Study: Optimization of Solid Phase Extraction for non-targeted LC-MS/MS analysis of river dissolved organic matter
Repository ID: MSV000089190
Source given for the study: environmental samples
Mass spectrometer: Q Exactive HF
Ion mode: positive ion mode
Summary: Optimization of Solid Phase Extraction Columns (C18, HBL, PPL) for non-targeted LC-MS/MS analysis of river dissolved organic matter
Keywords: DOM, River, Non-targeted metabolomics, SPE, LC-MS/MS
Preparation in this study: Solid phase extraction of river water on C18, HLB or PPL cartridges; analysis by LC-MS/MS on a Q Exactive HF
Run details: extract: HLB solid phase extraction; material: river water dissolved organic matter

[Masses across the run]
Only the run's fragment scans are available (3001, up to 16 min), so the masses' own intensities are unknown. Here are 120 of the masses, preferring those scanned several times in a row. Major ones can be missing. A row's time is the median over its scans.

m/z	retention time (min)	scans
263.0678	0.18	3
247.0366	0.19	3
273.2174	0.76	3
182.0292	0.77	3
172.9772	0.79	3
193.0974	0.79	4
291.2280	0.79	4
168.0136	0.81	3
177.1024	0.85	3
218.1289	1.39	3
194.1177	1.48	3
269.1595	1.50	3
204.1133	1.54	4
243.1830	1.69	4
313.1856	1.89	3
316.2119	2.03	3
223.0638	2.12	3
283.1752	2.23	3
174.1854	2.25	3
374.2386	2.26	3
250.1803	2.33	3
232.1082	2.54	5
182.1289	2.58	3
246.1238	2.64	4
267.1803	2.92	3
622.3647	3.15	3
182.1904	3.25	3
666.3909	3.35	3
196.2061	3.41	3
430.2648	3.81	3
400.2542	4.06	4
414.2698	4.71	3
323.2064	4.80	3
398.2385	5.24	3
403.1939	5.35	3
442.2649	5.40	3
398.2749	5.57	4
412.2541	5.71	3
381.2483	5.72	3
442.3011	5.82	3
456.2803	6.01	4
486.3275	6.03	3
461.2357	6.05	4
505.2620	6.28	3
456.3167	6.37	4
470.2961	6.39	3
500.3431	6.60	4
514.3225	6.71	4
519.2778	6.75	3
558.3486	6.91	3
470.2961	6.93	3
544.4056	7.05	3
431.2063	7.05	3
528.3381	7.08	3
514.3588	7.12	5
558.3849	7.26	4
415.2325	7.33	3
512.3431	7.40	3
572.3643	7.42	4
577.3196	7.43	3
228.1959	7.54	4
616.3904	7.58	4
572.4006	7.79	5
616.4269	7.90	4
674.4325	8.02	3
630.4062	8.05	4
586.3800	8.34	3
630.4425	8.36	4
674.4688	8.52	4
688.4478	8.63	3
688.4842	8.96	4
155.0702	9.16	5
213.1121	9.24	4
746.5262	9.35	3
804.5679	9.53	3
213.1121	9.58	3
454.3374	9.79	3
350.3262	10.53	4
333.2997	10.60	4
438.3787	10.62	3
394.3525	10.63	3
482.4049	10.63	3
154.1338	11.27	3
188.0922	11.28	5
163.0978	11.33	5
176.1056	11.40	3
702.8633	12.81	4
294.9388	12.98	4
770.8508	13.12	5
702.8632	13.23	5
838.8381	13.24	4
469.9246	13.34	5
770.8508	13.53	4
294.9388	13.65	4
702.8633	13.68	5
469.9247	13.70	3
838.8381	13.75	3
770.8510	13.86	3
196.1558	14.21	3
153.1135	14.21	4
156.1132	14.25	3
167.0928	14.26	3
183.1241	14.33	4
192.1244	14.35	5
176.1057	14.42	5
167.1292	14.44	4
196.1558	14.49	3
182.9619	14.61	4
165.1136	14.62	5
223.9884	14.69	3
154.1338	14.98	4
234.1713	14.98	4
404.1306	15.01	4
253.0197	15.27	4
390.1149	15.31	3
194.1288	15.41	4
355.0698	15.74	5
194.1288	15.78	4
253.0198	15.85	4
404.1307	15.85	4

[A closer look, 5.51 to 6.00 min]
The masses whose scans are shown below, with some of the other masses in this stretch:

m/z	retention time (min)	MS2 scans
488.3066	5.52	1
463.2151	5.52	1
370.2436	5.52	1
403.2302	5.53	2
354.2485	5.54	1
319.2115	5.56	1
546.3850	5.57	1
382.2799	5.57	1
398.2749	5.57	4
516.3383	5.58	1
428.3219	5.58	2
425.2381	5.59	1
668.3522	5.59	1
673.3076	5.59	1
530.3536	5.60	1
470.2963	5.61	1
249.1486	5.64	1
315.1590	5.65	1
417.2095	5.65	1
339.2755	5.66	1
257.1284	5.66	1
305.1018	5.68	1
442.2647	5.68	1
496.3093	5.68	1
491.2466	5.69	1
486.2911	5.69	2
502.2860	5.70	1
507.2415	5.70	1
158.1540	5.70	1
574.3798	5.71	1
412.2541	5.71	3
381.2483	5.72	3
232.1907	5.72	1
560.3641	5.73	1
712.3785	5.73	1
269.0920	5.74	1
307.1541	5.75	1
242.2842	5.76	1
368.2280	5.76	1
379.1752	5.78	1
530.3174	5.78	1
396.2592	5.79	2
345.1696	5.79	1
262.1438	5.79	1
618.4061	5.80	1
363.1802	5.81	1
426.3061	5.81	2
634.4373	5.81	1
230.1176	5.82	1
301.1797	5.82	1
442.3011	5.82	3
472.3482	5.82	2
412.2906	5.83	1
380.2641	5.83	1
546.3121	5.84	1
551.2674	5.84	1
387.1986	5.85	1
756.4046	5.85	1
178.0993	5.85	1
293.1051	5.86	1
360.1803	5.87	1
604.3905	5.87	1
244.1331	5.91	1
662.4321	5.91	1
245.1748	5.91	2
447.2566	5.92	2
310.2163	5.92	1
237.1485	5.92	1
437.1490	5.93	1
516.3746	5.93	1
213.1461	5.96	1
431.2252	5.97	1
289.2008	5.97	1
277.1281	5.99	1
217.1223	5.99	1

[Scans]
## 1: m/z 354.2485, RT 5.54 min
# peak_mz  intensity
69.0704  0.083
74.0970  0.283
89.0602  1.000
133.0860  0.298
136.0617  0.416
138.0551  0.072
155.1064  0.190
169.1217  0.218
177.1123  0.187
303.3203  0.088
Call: Ion formula C16H36NO7+; adduct and structure open.
Peaks: m/z 69.0704 C5H9+; m/z 89.0602 C4H9O2+; m/z 133.0860 C6H13O3+; m/z 155.1064 C9H15O2+; m/z 169.1217 C10H17O2+; m/z 177.1123 C8H17O4+

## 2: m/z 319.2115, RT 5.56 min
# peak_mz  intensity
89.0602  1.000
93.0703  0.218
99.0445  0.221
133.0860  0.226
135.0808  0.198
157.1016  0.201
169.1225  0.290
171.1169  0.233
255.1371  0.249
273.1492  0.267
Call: C16H31O6+; most likely C16H30O6 as [M+H]+. No structure assigned.
Peaks: m/z 89.0602 C4H9O2+; m/z 93.0703 C7H9+; m/z 99.0445 C5H7O2+; m/z 133.0860 C6H13O3+; m/z 135.0808 C9H11O+; m/z 157.1016 C12H13+; m/z 169.1225 C10H17O2+; m/z 171.1169 C13H15+

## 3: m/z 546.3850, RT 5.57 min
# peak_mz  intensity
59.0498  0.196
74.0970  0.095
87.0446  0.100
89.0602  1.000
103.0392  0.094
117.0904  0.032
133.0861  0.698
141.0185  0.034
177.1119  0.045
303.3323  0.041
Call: C25H56NO11+; most likely C25H52O11 as [M+NH4]+. No structure assigned. Class: Organooxygen compounds.
Chance of each structure for C25H52O11 [M+NH4]+: 11% CC(CO)OCC(C)OCC(C)OCC(C)OCC(C)OCCOCCOCCOCCOCCO (in silico); 5% CC(O)COC(C)COC(C)COC(C)COC(C)COCCOCCOCCOCCOCCO (in silico); 84% other
Peaks: m/z 59.0498 C3H7O+; m/z 87.0446 C4H7O2+; m/z 89.0602 C4H9O2+; m/z 103.0392 C4H7O3+; m/z 133.0861 C6H13O3+; m/z 177.1119 C8H17O4+

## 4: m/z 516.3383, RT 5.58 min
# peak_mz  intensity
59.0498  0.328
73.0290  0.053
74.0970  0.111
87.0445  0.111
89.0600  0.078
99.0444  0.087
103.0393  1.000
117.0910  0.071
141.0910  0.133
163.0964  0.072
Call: C23H50NO11+; most likely C23H46O11 as [M+NH4]+. No structure assigned. Class: Carboxylic acids and derivatives.
Chance of each structure for C23H46O11 [M+NH4]+: 48% COCCOCCOCCOCCOCCOCCOCCOCCOCC(=O)OC(C)(C)C; 3% CCC(C)COCCOCCOCCOCCOCCOCCOCCOCCOCC(=O)O; 3% CCCCCOCCOCCOCCOCCOCCOCCOCCOCCOCC(=O)O; 46% other
Peaks: m/z 59.0498 C3H7O+; m/z 73.0290 C3H5O2+; m/z 87.0445 C4H7O2+; m/z 89.0600 C4H9O2+; m/z 99.0444 C5H7O2+; m/z 103.0393 C4H7O3+; m/z 117.0910 C6H13O2+; m/z 141.0910 C8H13O2+; m/z 163.0964 C7H15O4+

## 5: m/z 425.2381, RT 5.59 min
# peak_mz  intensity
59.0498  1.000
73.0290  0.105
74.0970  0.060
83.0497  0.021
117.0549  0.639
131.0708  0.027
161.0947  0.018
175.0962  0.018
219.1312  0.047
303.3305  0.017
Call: Ion formula C19H37O10+; adduct and structure open. Another ion of the same compound would help confirm this.
Peaks: m/z 59.0498 C3H7O+; m/z 73.0290 C3H5O2+; m/z 117.0549 C5H9O3+

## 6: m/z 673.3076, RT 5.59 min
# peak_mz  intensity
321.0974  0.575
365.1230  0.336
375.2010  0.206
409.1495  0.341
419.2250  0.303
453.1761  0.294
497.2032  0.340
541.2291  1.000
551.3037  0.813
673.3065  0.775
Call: C27H54NaO15S+; most likely C27H54O15S as [M+Na]+. No structure assigned. Another ion of the same compound would help confirm this.
Peaks: m/z 365.1230 C18H21O8+; m/z 419.2250 C18H36NaO9+; m/z 453.1761 C17H34NaO10S+; m/z 497.2032 C19H38NaO11S+; m/z 541.2291 C21H42NaO12S+; m/z 551.3037 C24H48NaO12+; m/z 673.3065 C27H54NaO15S+ precursor

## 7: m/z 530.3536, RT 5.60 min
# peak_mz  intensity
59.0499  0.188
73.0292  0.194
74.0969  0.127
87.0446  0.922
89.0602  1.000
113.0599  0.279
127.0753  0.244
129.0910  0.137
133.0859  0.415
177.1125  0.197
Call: C24H52NO11+; most likely C24H48O11 as [M+NH4]+. No structure assigned.
Peaks: m/z 59.0499 C3H7O+; m/z 73.0292 C3H5O2+; m/z 87.0446 C4H7O2+; m/z 89.0602 C4H9O2+; m/z 113.0599 C6H9O2+; m/z 127.0753 C7H11O2+; m/z 129.0910 C7H13O2+; m/z 133.0859 C6H13O3+; m/z 177.1125 C8H17O4+

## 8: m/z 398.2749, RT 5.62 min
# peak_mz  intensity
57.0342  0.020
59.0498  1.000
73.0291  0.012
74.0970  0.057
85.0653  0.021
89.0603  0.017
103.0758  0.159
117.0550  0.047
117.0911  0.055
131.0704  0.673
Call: C18H40NO8+; most likely C18H36O8 as [M+NH4]+. No structure assigned. Class: Organooxygen compounds.
Chance of each structure for C18H36O8 [M+NH4]+: 20% CC(O)COC(C)COC(C)COC(C)COC(C)COC(C)C(=O)O (in silico); 3% CC(O)COC(C)COC(C)COC(C)C(=O)OC(C)COC(C)CO; 77% other
Peaks: m/z 59.0498 C3H7O+; m/z 103.0758 C5H11O2+; m/z 117.0550 C5H9O3+; m/z 117.0911 C6H13O2+; m/z 131.0704 C6H11O3+

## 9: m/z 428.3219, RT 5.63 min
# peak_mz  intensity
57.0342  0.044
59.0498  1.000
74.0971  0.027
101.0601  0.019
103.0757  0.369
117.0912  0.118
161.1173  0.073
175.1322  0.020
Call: C20H46NO8+; most likely C20H42O8 as [M+NH4]+. No structure assigned. Class: Organooxygen compounds.
Chance of each structure for C20H42O8 [M+NH4]+: 13% CC(O)COC(C)COC(C)COC(C)COC(C)COC(C)COCCO (in silico); 4% CC(CO)OCC(C)OCC(C)OCC(C)OCC(C)OCC(C)OCCO (in silico); 83% other
Peaks: m/z 57.0342 C3H5O+; m/z 59.0498 C3H7O+; m/z 103.0757 C5H11O2+; m/z 117.0912 C6H13O2+; m/z 161.1173 C8H17O3+

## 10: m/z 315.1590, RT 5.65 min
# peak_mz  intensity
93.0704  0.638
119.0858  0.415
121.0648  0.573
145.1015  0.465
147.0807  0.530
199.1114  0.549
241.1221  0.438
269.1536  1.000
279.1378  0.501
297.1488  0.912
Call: Ion formula C19H23O4+; adduct and structure open.
Peaks: m/z 93.0704 C7H9+; m/z 119.0858 C9H11+; m/z 121.0648 C8H9O+; m/z 145.1015 C11H13+; m/z 147.0807 C10H11O+; m/z 199.1114 C14H15O+; m/z 241.1221 C16H17O2+ loss of C3H6O2; m/z 269.1536 C18H21O2+ loss of CH2O2; m/z 279.1378 C19H19O2+ loss of 2 H2O; m/z 297.1488 C19H21O3+ loss of H2O

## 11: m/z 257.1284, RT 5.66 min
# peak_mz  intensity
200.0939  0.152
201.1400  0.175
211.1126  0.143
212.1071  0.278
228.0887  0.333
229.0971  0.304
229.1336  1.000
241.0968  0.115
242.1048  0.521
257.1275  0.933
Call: Ion formula C15H17N2O2+; adduct and structure open.
Peaks: m/z 200.0939 C12H12N2O+•; m/z 212.1071 C14H14NO+ loss of CH3NO; m/z 229.0971 C13H13N2O2+ loss of C2H4; m/z 229.1336 C14H17N2O+ loss of CO; m/z 241.0968 C14H13N2O2+ loss of CH4; m/z 242.1048 C14H14N2O2+•; m/z 257.1275 C15H17N2O2+ precursor

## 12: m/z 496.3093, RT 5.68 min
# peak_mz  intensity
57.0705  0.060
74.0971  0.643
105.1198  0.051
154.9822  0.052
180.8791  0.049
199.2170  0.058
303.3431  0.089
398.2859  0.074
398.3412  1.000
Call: Ion formula C27H46NO5S+; adduct and structure open. This scan alone may not settle the call.

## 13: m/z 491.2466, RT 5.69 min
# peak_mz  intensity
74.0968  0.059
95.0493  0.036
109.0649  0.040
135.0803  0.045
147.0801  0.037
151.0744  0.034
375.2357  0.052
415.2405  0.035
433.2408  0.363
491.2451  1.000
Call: C21H40NaO11+; most likely C21H40O11 as [M+Na]+. No structure assigned. Class: Carboxylic acids and derivatives. Another ion of the same compound would help confirm this.
Peaks: m/z 95.0493 C6H7O+; m/z 109.0649 C7H9O+; m/z 135.0803 C9H11O+; m/z 147.0801 C10H11O+; m/z 375.2357 C17H36NaO7+; m/z 433.2408 C19H38NaO9+ loss of C2H2O2; m/z 491.2451 C21H40NaO11+ precursor

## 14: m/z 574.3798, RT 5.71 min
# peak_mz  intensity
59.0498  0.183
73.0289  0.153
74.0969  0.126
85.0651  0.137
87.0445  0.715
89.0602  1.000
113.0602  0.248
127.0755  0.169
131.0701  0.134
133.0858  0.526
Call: C26H56NO12+; most likely C26H52O12 as [M+NH4]+. No structure assigned.
Peaks: m/z 59.0498 C3H7O+; m/z 73.0289 C3H5O2+; m/z 85.0651 C5H9O+; m/z 87.0445 C4H7O2+; m/z 89.0602 C4H9O2+; m/z 113.0602 C6H9O2+; m/z 127.0755 C7H11O2+; m/z 131.0701 C6H11O3+; m/z 133.0858 C6H13O3+

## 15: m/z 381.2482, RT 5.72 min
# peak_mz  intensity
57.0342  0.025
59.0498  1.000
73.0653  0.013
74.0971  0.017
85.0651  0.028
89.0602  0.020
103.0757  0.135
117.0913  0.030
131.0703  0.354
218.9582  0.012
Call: C18H37O8+; most likely C18H36O8 as [M+H]+. No structure assigned. Class: Organooxygen compounds.
Chance of each structure for C18H36O8 [M+H]+: 18% CC(O)COC(C)COC(C)COC(C)COC(C)COC(C)C(=O)O (in silico); 5% CC(O)COC(C)COC(C)COC(C)C(=O)OC(C)COC(C)CO; 3% CC(O)COC(C)COC(C)COC(C)COC(C)COCCC(=O)O; 74% other
Peaks: m/z 59.0498 C3H7O+; m/z 103.0757 C5H11O2+; m/z 131.0703 C6H11O3+

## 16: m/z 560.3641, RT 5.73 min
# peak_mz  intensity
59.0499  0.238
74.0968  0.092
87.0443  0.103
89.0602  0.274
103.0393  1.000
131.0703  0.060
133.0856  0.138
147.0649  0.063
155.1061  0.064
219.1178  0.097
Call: C25H54NO12+; most likely C25H50O12 as [M+NH4]+. No structure assigned. Class: Carboxylic acids and derivatives.
Chance of each structure for C25H50O12 [M+NH4]+: 50% COCCOCCOCCOCCOCCOCCOCCOCCOCCOCC(=O)OC(C)(C)C; 50% other
Peaks: m/z 59.0499 C3H7O+; m/z 87.0443 C4H7O2+; m/z 89.0602 C4H9O2+; m/z 103.0393 C4H7O3+; m/z 131.0703 C6H11O3+; m/z 133.0856 C6H13O3+; m/z 147.0649 C6H11O4+; m/z 155.1061 C9H15O2+; m/z 219.1178 C17H15+

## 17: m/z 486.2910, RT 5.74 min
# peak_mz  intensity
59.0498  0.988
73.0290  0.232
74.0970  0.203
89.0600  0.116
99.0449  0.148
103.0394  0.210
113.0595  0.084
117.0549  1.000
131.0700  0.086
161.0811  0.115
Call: Elutes with scan 13, and together they fit one molecule, C21H40O11, as [M+Na]+ there and [M+NH4]+ here. The ion is then C21H44NO11+.
Peaks: m/z 59.0498 C3H7O+; m/z 73.0290 C3H5O2+; m/z 89.0600 C4H9O2+; m/z 99.0449 C5H7O2+; m/z 103.0394 C4H7O3+; m/z 113.0595 C6H9O2+; m/z 117.0549 C5H9O3+; m/z 131.0700 C6H11O3+; m/z 161.0811 C7H13O4+

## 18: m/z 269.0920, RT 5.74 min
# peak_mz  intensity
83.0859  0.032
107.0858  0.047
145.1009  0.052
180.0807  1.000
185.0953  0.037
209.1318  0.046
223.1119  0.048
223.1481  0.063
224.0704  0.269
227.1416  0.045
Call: C15H13N2O3+; most likely C15H12N2O3 as [M+H]+. No structure assigned.
Peaks: m/z 180.0807 C13H10N+ loss of C2H3NO3; m/z 224.0704 C14H10NO2+ loss of CH3NO

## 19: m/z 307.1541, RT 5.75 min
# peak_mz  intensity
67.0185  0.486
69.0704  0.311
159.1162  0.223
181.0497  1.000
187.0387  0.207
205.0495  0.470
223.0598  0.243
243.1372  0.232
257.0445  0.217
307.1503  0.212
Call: C17H23O5+; most likely C17H22O5 as [M+H]+. No structure assigned.
Chance of each structure for C17H22O5 [M+H]+: 40% Tenulin, CC1CC2OC(=O)C3(C)C2C(OC3(C)O)C2(C)C(=O)C=CC12; 12% Arnicolide A, CC(=O)OC1C2C(CC(C)C3C=CC(=O)C31C)OC(=O)C2C; 6% CC1CCC23C4C(=O)OC2(C1)OC1OC(=O)C4C1(C)C3(C)C; 42% other
Peaks: m/z 67.0185 C4H3O+; m/z 69.0704 C5H9+; m/z 159.1162 C12H15+; m/z 181.0497 C9H9O4+; m/z 205.0495 C11H9O4+; m/z 223.0598 C11H11O5+ loss of C6H12

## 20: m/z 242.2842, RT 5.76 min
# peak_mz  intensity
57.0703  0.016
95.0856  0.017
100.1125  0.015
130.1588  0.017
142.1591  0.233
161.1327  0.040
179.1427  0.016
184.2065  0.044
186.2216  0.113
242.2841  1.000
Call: Tetrabutylammonium, CCCC[N+](CCCC)(CCCC)CCCC; C16H36N, [M]+. No standard was run. Class: Organonitrogen compounds.
Chance of each structure for C16H36N [M]+: 91% Tetrabutylammonium, CCCC[N+](CCCC)(CCCC)CCCC; 9% other
Peaks: m/z 57.0703 C4H9+ (*CCCC); m/z 100.1125 C6H14N+; m/z 130.1588 C8H20N+; m/z 142.1591 C9H20N+; m/z 184.2065 C12H26N+ loss of C4H10; m/z 186.2216 C12H28N+ loss of C4H8; m/z 242.2841 C16H36N+ precursor

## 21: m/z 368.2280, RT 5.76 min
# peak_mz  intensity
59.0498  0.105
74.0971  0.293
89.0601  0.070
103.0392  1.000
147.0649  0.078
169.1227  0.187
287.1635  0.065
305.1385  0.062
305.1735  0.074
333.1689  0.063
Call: Ion formula C16H34NO8+; adduct and structure open. Class: Carboxylic acids and derivatives.
Peaks: m/z 59.0498 C3H7O+; m/z 89.0601 C4H9O2+; m/z 103.0392 C4H7O3+; m/z 147.0649 C6H11O4+; m/z 169.1227 C10H17O2+

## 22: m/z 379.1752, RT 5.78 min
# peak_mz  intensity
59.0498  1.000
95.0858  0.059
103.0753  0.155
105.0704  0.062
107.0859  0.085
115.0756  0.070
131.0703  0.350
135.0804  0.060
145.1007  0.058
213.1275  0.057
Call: C20H27O7+; most likely C20H26O7 as [M+H]+. No structure assigned.
Peaks: m/z 59.0498 C3H7O+; m/z 95.0858 C7H11+; m/z 103.0753 C5H11O2+; m/z 105.0704 C8H9+; m/z 107.0859 C8H11+; m/z 115.0756 C6H11O2+; m/z 131.0703 C6H11O3+; m/z 135.0804 C9H11O+; m/z 145.1007 C11H13+; m/z 213.1275 C15H17O+

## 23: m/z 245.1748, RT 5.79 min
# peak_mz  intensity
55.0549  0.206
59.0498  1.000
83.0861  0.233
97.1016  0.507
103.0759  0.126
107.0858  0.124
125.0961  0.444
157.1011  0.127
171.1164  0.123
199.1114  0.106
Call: Ion formula C13H25O4+; adduct and structure open.
Peaks: m/z 55.0549 C4H7+; m/z 59.0498 C3H7O+; m/z 83.0861 C6H11+; m/z 97.1016 C7H13+; m/z 103.0759 C5H11O2+; m/z 107.0858 C8H11+; m/z 125.0961 C8H13O+; m/z 157.1011 C12H13+

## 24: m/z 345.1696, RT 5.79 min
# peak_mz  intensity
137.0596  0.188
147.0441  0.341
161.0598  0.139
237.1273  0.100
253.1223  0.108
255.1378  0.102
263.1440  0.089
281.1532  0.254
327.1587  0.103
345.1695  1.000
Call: Ion formula C20H25O5+; adduct and structure open.
Peaks: m/z 137.0596 C8H9O2+; m/z 147.0441 C9H7O2+; m/z 161.0598 C10H9O2+; m/z 237.1273 C17H17O+; m/z 253.1223 C17H17O2+ loss of C3H8O3; m/z 255.1378 C17H19O2+ loss of C3H6O3; m/z 263.1440 C19H19O+; m/z 281.1532 C19H21O2+ loss of CH2O2 + H2O; m/z 327.1587 C20H23O4+ loss of H2O; m/z 345.1695 C20H25O5+ precursor

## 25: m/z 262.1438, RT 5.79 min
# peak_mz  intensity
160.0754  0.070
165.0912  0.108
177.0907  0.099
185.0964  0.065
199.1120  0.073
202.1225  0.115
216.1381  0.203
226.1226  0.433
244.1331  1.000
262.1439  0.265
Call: C15H20NO3+; most likely C15H19NO3 as [M+H]+. No structure assigned.
Peaks: m/z 160.0754 C10H10NO+; m/z 165.0912 C10H13O2+ loss of C5H7NO; m/z 177.0907 C11H13O2+ loss of C4H7NO; m/z 185.0964 C13H13O+ loss of C2H7NO2; m/z 199.1120 C14H15O+ loss of CH5NO2; m/z 202.1225 C13H16NO+ loss of C2H4O2; m/z 216.1381 C14H18NO+ loss of CH2O2; m/z 226.1226 C15H16NO+ loss of 2 H2O; m/z 244.1331 C15H18NO2+ loss of H2O; m/z 262.1439 C15H20NO3+ precursor

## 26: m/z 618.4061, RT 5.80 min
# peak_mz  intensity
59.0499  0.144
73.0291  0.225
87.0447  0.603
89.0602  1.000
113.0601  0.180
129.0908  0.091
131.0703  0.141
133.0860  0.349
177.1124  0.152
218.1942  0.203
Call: C28H60NO13+; most likely C28H56O13 as [M+NH4]+. No structure assigned.
Peaks: m/z 59.0499 C3H7O+; m/z 73.0291 C3H5O2+; m/z 87.0447 C4H7O2+; m/z 89.0602 C4H9O2+; m/z 113.0601 C6H9O2+; m/z 129.0908 C7H13O2+; m/z 131.0703 C6H11O3+; m/z 133.0860 C6H13O3+; m/z 177.1124 C8H17O4+

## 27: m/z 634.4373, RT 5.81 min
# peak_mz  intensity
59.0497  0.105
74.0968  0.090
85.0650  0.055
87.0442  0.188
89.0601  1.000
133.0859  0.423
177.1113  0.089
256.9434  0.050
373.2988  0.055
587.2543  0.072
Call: C29H64NO13+; most likely C29H60O13 as [M+NH4]+. No structure assigned. Class: Organooxygen compounds.
Peaks: m/z 59.0497 C3H7O+; m/z 85.0650 C5H9O+; m/z 87.0442 C4H7O2+; m/z 89.0601 C4H9O2+; m/z 133.0859 C6H13O3+

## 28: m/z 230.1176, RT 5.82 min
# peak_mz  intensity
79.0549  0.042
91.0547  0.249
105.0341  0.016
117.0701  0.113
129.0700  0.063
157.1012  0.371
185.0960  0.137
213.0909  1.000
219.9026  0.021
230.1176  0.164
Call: Ion formula C14H16NO2+; adduct and structure open.
Peaks: m/z 79.0549 C6H7+; m/z 91.0547 C7H7+; m/z 117.0701 C9H9+; m/z 129.0700 C10H9+; m/z 157.1012 C12H13+ loss of C2H3NO2; m/z 185.0960 C13H13O+ loss of CH3NO; m/z 213.0909 C14H13O2+ loss of NH3; m/z 230.1176 C14H16NO2+ precursor

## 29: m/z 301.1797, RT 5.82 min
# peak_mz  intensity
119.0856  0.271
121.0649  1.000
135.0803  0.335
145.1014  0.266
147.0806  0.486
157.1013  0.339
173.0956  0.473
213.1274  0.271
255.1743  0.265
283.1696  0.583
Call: C19H25O3+; most likely C19H24O3 as [M+H]+. No structure assigned.
Chance of each structure for C19H24O3 [M+H]+: 6% Testolactone, CC12CCC3C(CCC4=CC(=O)C=CC43C)C1CCC(=O)O2; 4% CC12CCC3C(CCC4=CC(=O)C=CC43C)C1CC(=O)OC2; 3% CC12C=CC(=O)CC1=CC(O)C1C2CCC2(C)C(=O)CCC12; 3% CC12C=CC(=O)C=C1CCC1C2C(O)CC2(C)C(=O)CCC12; 84% other
Peaks: m/z 119.0856 C9H11+; m/z 121.0649 C8H9O+; m/z 135.0803 C9H11O+; m/z 145.1014 C11H13+; m/z 147.0806 C10H11O+; m/z 157.1013 C12H13+; m/z 173.0956 C12H13O+; m/z 213.1274 C15H17O+ loss of C4H8O2; m/z 255.1743 C18H23O+ loss of CH2O2; m/z 283.1696 C19H23O2+ loss of H2O

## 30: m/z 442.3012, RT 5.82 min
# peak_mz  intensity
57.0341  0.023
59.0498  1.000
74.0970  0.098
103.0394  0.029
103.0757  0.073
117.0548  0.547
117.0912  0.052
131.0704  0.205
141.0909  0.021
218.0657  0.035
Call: C20H44NO9+; most likely C20H40O9 as [M+NH4]+. No structure assigned.
Peaks: m/z 59.0498 C3H7O+; m/z 103.0757 C5H11O2+; m/z 117.0548 C5H9O3+; m/z 117.0912 C6H13O2+; m/z 131.0704 C6H11O3+

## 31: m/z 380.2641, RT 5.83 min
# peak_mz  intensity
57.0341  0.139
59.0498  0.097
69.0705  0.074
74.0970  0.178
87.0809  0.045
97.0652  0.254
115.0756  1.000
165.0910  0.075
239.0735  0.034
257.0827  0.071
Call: C18H38NO7+; most likely C18H34O7 as [M+NH4]+. No structure assigned. Class: Organooxygen compounds.
Peaks: m/z 57.0341 C3H5O+; m/z 59.0498 C3H7O+; m/z 69.0705 C5H9+; m/z 87.0809 C5H11O+; m/z 97.0652 C6H9O+; m/z 115.0756 C6H11O2+; m/z 165.0910 C10H13O2+

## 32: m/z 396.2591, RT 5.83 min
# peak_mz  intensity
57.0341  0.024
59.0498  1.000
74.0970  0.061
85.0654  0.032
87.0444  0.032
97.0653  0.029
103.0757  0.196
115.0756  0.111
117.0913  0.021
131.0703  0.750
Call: C18H38NO8+; most likely C18H34O8 as [M+NH4]+. No structure assigned.
Peaks: m/z 59.0498 C3H7O+; m/z 103.0757 C5H11O2+; m/z 115.0756 C6H11O2+; m/z 131.0703 C6H11O3+

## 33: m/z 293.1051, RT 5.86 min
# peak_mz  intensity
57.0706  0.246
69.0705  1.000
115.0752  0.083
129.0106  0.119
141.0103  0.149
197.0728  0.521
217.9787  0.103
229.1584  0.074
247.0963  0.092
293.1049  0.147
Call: [M+H]+ of C15H17ClN2O2: Climbazole, CC(C)(C)C(=O)C(Oc1ccc(Cl)cc1)n1ccnc1, or an isomer much like it.
Chance of each structure for C15H17ClN2O2 [M+H]+: 33% Climbazole, CC(C)(C)C(=O)C(Oc1ccc(Cl)cc1)n1ccnc1; 67% other
Peaks: m/z 57.0706 C4H9+; m/z 69.0705 C5H9+; m/z 115.0752 C6H11O2+; m/z 129.0106 C6H6ClO+; m/z 141.0103 C7H6ClO+; m/z 197.0728 C11H14ClO+ loss of C4H4N2O; m/z 293.1049 C15H18ClN2O2+ precursor

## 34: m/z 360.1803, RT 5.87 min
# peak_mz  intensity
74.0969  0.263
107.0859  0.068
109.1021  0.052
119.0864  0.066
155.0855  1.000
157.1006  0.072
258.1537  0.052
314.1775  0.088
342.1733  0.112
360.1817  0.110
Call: Best ion formula, uncertain: C20H26NO5+.
Peaks: m/z 74.0969 C4H12N+; m/z 107.0859 C8H11+; m/z 109.1021 C8H13+; m/z 119.0864 C9H11+; m/z 155.0855 C12H11+; m/z 157.1006 C12H13+; m/z 360.1817 C20H26NO5+ precursor

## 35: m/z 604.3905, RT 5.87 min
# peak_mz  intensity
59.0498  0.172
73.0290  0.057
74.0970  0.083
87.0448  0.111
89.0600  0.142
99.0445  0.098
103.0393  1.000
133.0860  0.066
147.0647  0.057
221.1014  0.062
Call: C27H58NO13+; most likely C27H54O13 as [M+NH4]+. No structure assigned. Class: Carboxylic acids and derivatives.
Chance of each structure for C27H54O13 [M+NH4]+: 48% COCCOCCOCCOCCOCCOCCOCCOCCOCCOCCOCC(=O)OC(C)(C)C; 13% CCCCCOCCOCCOCCOCCOCCOCCOCCOCCOCCOCCOCC(=O)O; 7% CCC(C)COCCOCCOCCOCCOCCOCCOCCOCCOCCOCCOCC(=O)O; 3% CCCCOCCOCCOCCOCCOCCOCCOCCOCCOCCOCCOCC(=O)OC; 29% other
Peaks: m/z 59.0498 C3H7O+; m/z 73.0290 C3H5O2+; m/z 87.0448 C4H7O2+; m/z 89.0600 C4H9O2+; m/z 99.0445 C5H7O2+; m/z 103.0393 C4H7O3+; m/z 133.0860 C6H13O3+; m/z 147.0647 C6H11O4+; m/z 221.1014 C9H17O6+

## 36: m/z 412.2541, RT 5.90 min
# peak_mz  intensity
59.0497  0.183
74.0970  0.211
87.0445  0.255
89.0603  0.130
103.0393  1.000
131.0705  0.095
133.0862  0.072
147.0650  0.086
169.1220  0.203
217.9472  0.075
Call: Ion formula C18H38NO9+; adduct and structure open. Class: Carboxylic acids and derivatives.
Peaks: m/z 59.0497 C3H7O+; m/z 87.0445 C4H7O2+; m/z 89.0603 C4H9O2+; m/z 103.0393 C4H7O3+; m/z 131.0705 C6H11O3+; m/z 133.0862 C6H13O3+; m/z 147.0650 C6H11O4+; m/z 169.1220 C10H17O2+

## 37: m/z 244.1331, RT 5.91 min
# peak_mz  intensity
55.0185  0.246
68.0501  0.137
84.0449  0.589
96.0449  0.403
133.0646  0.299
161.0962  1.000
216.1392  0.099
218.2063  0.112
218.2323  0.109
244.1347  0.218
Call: Ion formula C15H18NO2+; adduct and structure open.
Peaks: m/z 55.0185 C3H3O+; m/z 68.0501 C4H6N+; m/z 84.0449 C4H6NO+; m/z 96.0449 C5H6NO+; m/z 133.0646 C9H9O+; m/z 161.0962 C11H13O+ loss of C4H5NO; m/z 216.1392 C14H18NO+ loss of CO; m/z 244.1347 C15H18NO2+ precursor

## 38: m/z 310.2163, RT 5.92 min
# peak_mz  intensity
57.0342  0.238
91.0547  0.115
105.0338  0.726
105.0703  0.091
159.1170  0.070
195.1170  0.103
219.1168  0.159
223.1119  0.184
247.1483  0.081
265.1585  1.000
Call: Ion formula C21H28NO+; adduct and structure open. Class: Benzene and substituted derivatives.
Peaks: m/z 57.0342 C3H5O+; m/z 91.0547 C7H7+; m/z 105.0338 C7H5O+; m/z 105.0703 C8H9+; m/z 159.1170 C12H15+; m/z 195.1170 C15H15+; m/z 223.1119 C16H15O+ loss of C5H13N; m/z 247.1483 C19H19+; m/z 265.1585 C19H21O+ loss of C2H7N

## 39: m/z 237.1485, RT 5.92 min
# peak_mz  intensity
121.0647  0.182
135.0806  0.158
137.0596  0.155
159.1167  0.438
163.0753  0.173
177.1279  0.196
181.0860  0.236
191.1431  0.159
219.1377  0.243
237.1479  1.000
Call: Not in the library, but it fragments like Rupestonic acid (C=C(C(=O)O)C1CCC(C)C2CC(=O)C(C)=C2C1) offset by -12.0000 = -C. That gives C14H20O3 ([M+H]+). The link is tentative.
Peaks: m/z 121.0647 C8H9O+; m/z 135.0806 C9H11O+; m/z 159.1167 C12H15+ loss of C2H6O3; m/z 163.0753 C10H11O2+ loss of C4H10O; m/z 177.1279 C12H17O+ loss of C2H4O2; m/z 191.1431 C13H19O+ loss of CH2O2; m/z 219.1377 C14H19O2+ loss of H2O; m/z 237.1479 C14H21O3+ precursor

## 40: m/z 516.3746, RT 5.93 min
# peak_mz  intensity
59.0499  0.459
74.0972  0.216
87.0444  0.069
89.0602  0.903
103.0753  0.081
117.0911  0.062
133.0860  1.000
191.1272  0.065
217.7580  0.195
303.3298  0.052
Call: Ion formula C24H54NO10+; adduct and structure open. Class: Organooxygen compounds.
Peaks: m/z 59.0499 C3H7O+; m/z 87.0444 C4H7O2+; m/z 89.0602 C4H9O2+; m/z 103.0753 C5H11O2+; m/z 117.0911 C6H13O2+; m/z 133.0860 C6H13O3+; m/z 191.1272 C9H19O4+

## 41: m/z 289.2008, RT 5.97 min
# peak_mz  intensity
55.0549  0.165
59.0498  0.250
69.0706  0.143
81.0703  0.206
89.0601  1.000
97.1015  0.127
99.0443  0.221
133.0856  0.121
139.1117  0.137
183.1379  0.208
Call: Ion formula C15H29O5+; adduct and structure open.
Peaks: m/z 55.0549 C4H7+; m/z 59.0498 C3H7O+; m/z 69.0706 C5H9+; m/z 81.0703 C6H9+; m/z 89.0601 C4H9O2+; m/z 97.1015 C7H13+; m/z 99.0443 C5H7O2+; m/z 133.0856 C6H13O3+; m/z 139.1117 C9H15O+; m/z 183.1379 C11H19O2+

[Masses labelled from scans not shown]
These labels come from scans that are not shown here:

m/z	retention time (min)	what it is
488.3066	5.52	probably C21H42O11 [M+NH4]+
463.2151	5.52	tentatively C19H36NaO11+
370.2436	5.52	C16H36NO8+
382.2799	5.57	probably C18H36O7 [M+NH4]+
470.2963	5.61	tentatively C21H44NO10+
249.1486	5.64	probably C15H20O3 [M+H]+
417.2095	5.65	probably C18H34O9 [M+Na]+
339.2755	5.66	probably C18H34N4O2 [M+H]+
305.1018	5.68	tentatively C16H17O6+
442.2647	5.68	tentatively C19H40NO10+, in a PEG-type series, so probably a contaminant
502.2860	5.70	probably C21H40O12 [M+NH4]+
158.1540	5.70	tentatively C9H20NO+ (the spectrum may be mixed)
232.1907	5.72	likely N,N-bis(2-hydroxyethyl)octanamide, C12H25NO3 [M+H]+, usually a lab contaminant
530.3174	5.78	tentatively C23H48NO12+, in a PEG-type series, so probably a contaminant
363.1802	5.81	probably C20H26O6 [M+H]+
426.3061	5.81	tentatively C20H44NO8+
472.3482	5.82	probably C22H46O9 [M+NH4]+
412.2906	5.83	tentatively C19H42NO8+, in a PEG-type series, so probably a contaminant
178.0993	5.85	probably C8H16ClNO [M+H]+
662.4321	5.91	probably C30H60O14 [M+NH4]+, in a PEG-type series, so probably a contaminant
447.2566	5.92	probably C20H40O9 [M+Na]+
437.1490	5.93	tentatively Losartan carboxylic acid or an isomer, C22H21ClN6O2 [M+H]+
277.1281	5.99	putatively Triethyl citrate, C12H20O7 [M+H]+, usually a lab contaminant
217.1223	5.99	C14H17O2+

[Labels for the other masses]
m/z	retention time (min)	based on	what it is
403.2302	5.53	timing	probably [M+Na]+ of the molecule that gives 398.2749 (C18H36O8), in a PEG-type series, so probably a contaminant
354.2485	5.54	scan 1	C16H36NO7+, in a PEG-type series, so probably a contaminant
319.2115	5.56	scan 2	probably C16H30O6 [M+H]+
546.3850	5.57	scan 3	probably C25H52O11 [M+NH4]+
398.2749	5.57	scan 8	probably C18H36O8 [M+NH4]+, in a PEG-type series, so probably a contaminant
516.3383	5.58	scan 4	probably C23H46O11 [M+NH4]+, in a PEG-type series, so probably a contaminant
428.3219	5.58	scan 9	probably C20H42O8 [M+NH4]+
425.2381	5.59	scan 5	probably C19H37O10+
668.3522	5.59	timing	probably [M+NH4]+ of the molecule that gives 673.3076 (C27H54O15S)
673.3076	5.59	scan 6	probably C27H54O15S [M+Na]+
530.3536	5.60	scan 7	probably C24H48O11 [M+NH4]+, in a PEG-type series, so probably a contaminant
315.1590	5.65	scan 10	C19H23O4+
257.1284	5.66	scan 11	C15H17N2O2+
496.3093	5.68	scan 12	probably C27H46NO5S+
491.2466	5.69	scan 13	probably C21H40O11 [M+Na]+
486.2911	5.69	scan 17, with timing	probably [M+NH4]+ of the molecule that gives 491.2466 (C21H40O11)
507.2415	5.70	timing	probably [M+Na]+ of the molecule that gives 502.2860 (C21H40O12)
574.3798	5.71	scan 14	probably C26H52O12 [M+NH4]+, in a PEG-type series, so probably a contaminant
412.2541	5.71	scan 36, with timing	probably [M+NH4]+ of the molecule that gives 417.2095 (C18H34O9)
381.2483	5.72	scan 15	probably C18H36O8 [M+H]+
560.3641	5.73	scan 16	probably C25H50O12 [M+NH4]+, in a PEG-type series, so probably a contaminant
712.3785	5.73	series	likely an ethoxylated polymer, in a series with steps of C2H4O
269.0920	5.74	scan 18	probably C15H12N2O3 [M+H]+
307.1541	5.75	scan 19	probably C17H22O5 [M+H]+
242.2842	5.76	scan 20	Tetrabutylammonium, C16H36N [M]+, usually a lab contaminant
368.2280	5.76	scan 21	C16H34NO8+, in a PEG-type series, so probably a contaminant
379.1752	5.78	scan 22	probably C20H26O7 [M+H]+
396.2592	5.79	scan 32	probably C18H34O8 [M+NH4]+
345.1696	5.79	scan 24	C20H25O5+
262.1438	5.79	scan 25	probably C15H19NO3 [M+H]+
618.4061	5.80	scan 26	probably C28H56O13 [M+NH4]+, in a PEG-type series, so probably a contaminant
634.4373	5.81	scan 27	probably C29H60O13 [M+NH4]+
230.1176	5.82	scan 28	C14H16NO2+
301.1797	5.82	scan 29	probably C19H24O3 [M+H]+
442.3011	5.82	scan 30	probably C20H40O9 [M+NH4]+, in a PEG-type series, so probably a contaminant
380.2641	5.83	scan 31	probably C18H34O7 [M+NH4]+
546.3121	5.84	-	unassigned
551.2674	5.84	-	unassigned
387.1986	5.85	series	likely an ethoxylated polymer, in a series with steps of C2H4O
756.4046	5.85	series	likely an ethoxylated polymer, in a series with steps of C2H4O
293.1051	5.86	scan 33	Climbazole or an isomer, C15H17ClN2O2 [M+H]+
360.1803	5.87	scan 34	tentatively C20H26NO5+
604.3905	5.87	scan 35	probably C27H54O13 [M+NH4]+, in a PEG-type series, so probably a contaminant
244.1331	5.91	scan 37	C15H18NO2+
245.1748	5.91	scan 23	C13H25O4+
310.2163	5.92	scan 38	C21H28NO+
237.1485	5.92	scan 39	probably C14H20O3 [M+H]+
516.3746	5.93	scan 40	C24H54NO10+
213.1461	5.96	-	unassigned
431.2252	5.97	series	likely an ethoxylated polymer, in a series with steps of C2H4O
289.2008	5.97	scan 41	C15H29O5+

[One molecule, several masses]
- At 5.57 min, 2 masses probably come from one molecule, C18H36O8, in a PEG-type series, so probably a contaminant: 398.2749 [M+NH4]+ and 403.2302 [M+Na]+.
- At 5.59 min, 2 masses probably come from one molecule, C27H54O15S: 673.3076 [M+Na]+ and 668.3522 [M+NH4]+.
- At 5.65 min, 2 masses probably come from one molecule, C18H34O9: 417.2095 [M+Na]+ and 412.2541 [M+NH4]+.
- At 5.69 min, 2 masses probably come from one molecule, C21H40O11: 491.2466 [M+Na]+ and 486.2911 [M+NH4]+.
- At 5.70 min, 2 masses probably come from one molecule, C21H40O12: 502.2860 [M+NH4]+ and 507.2415 [M+Na]+.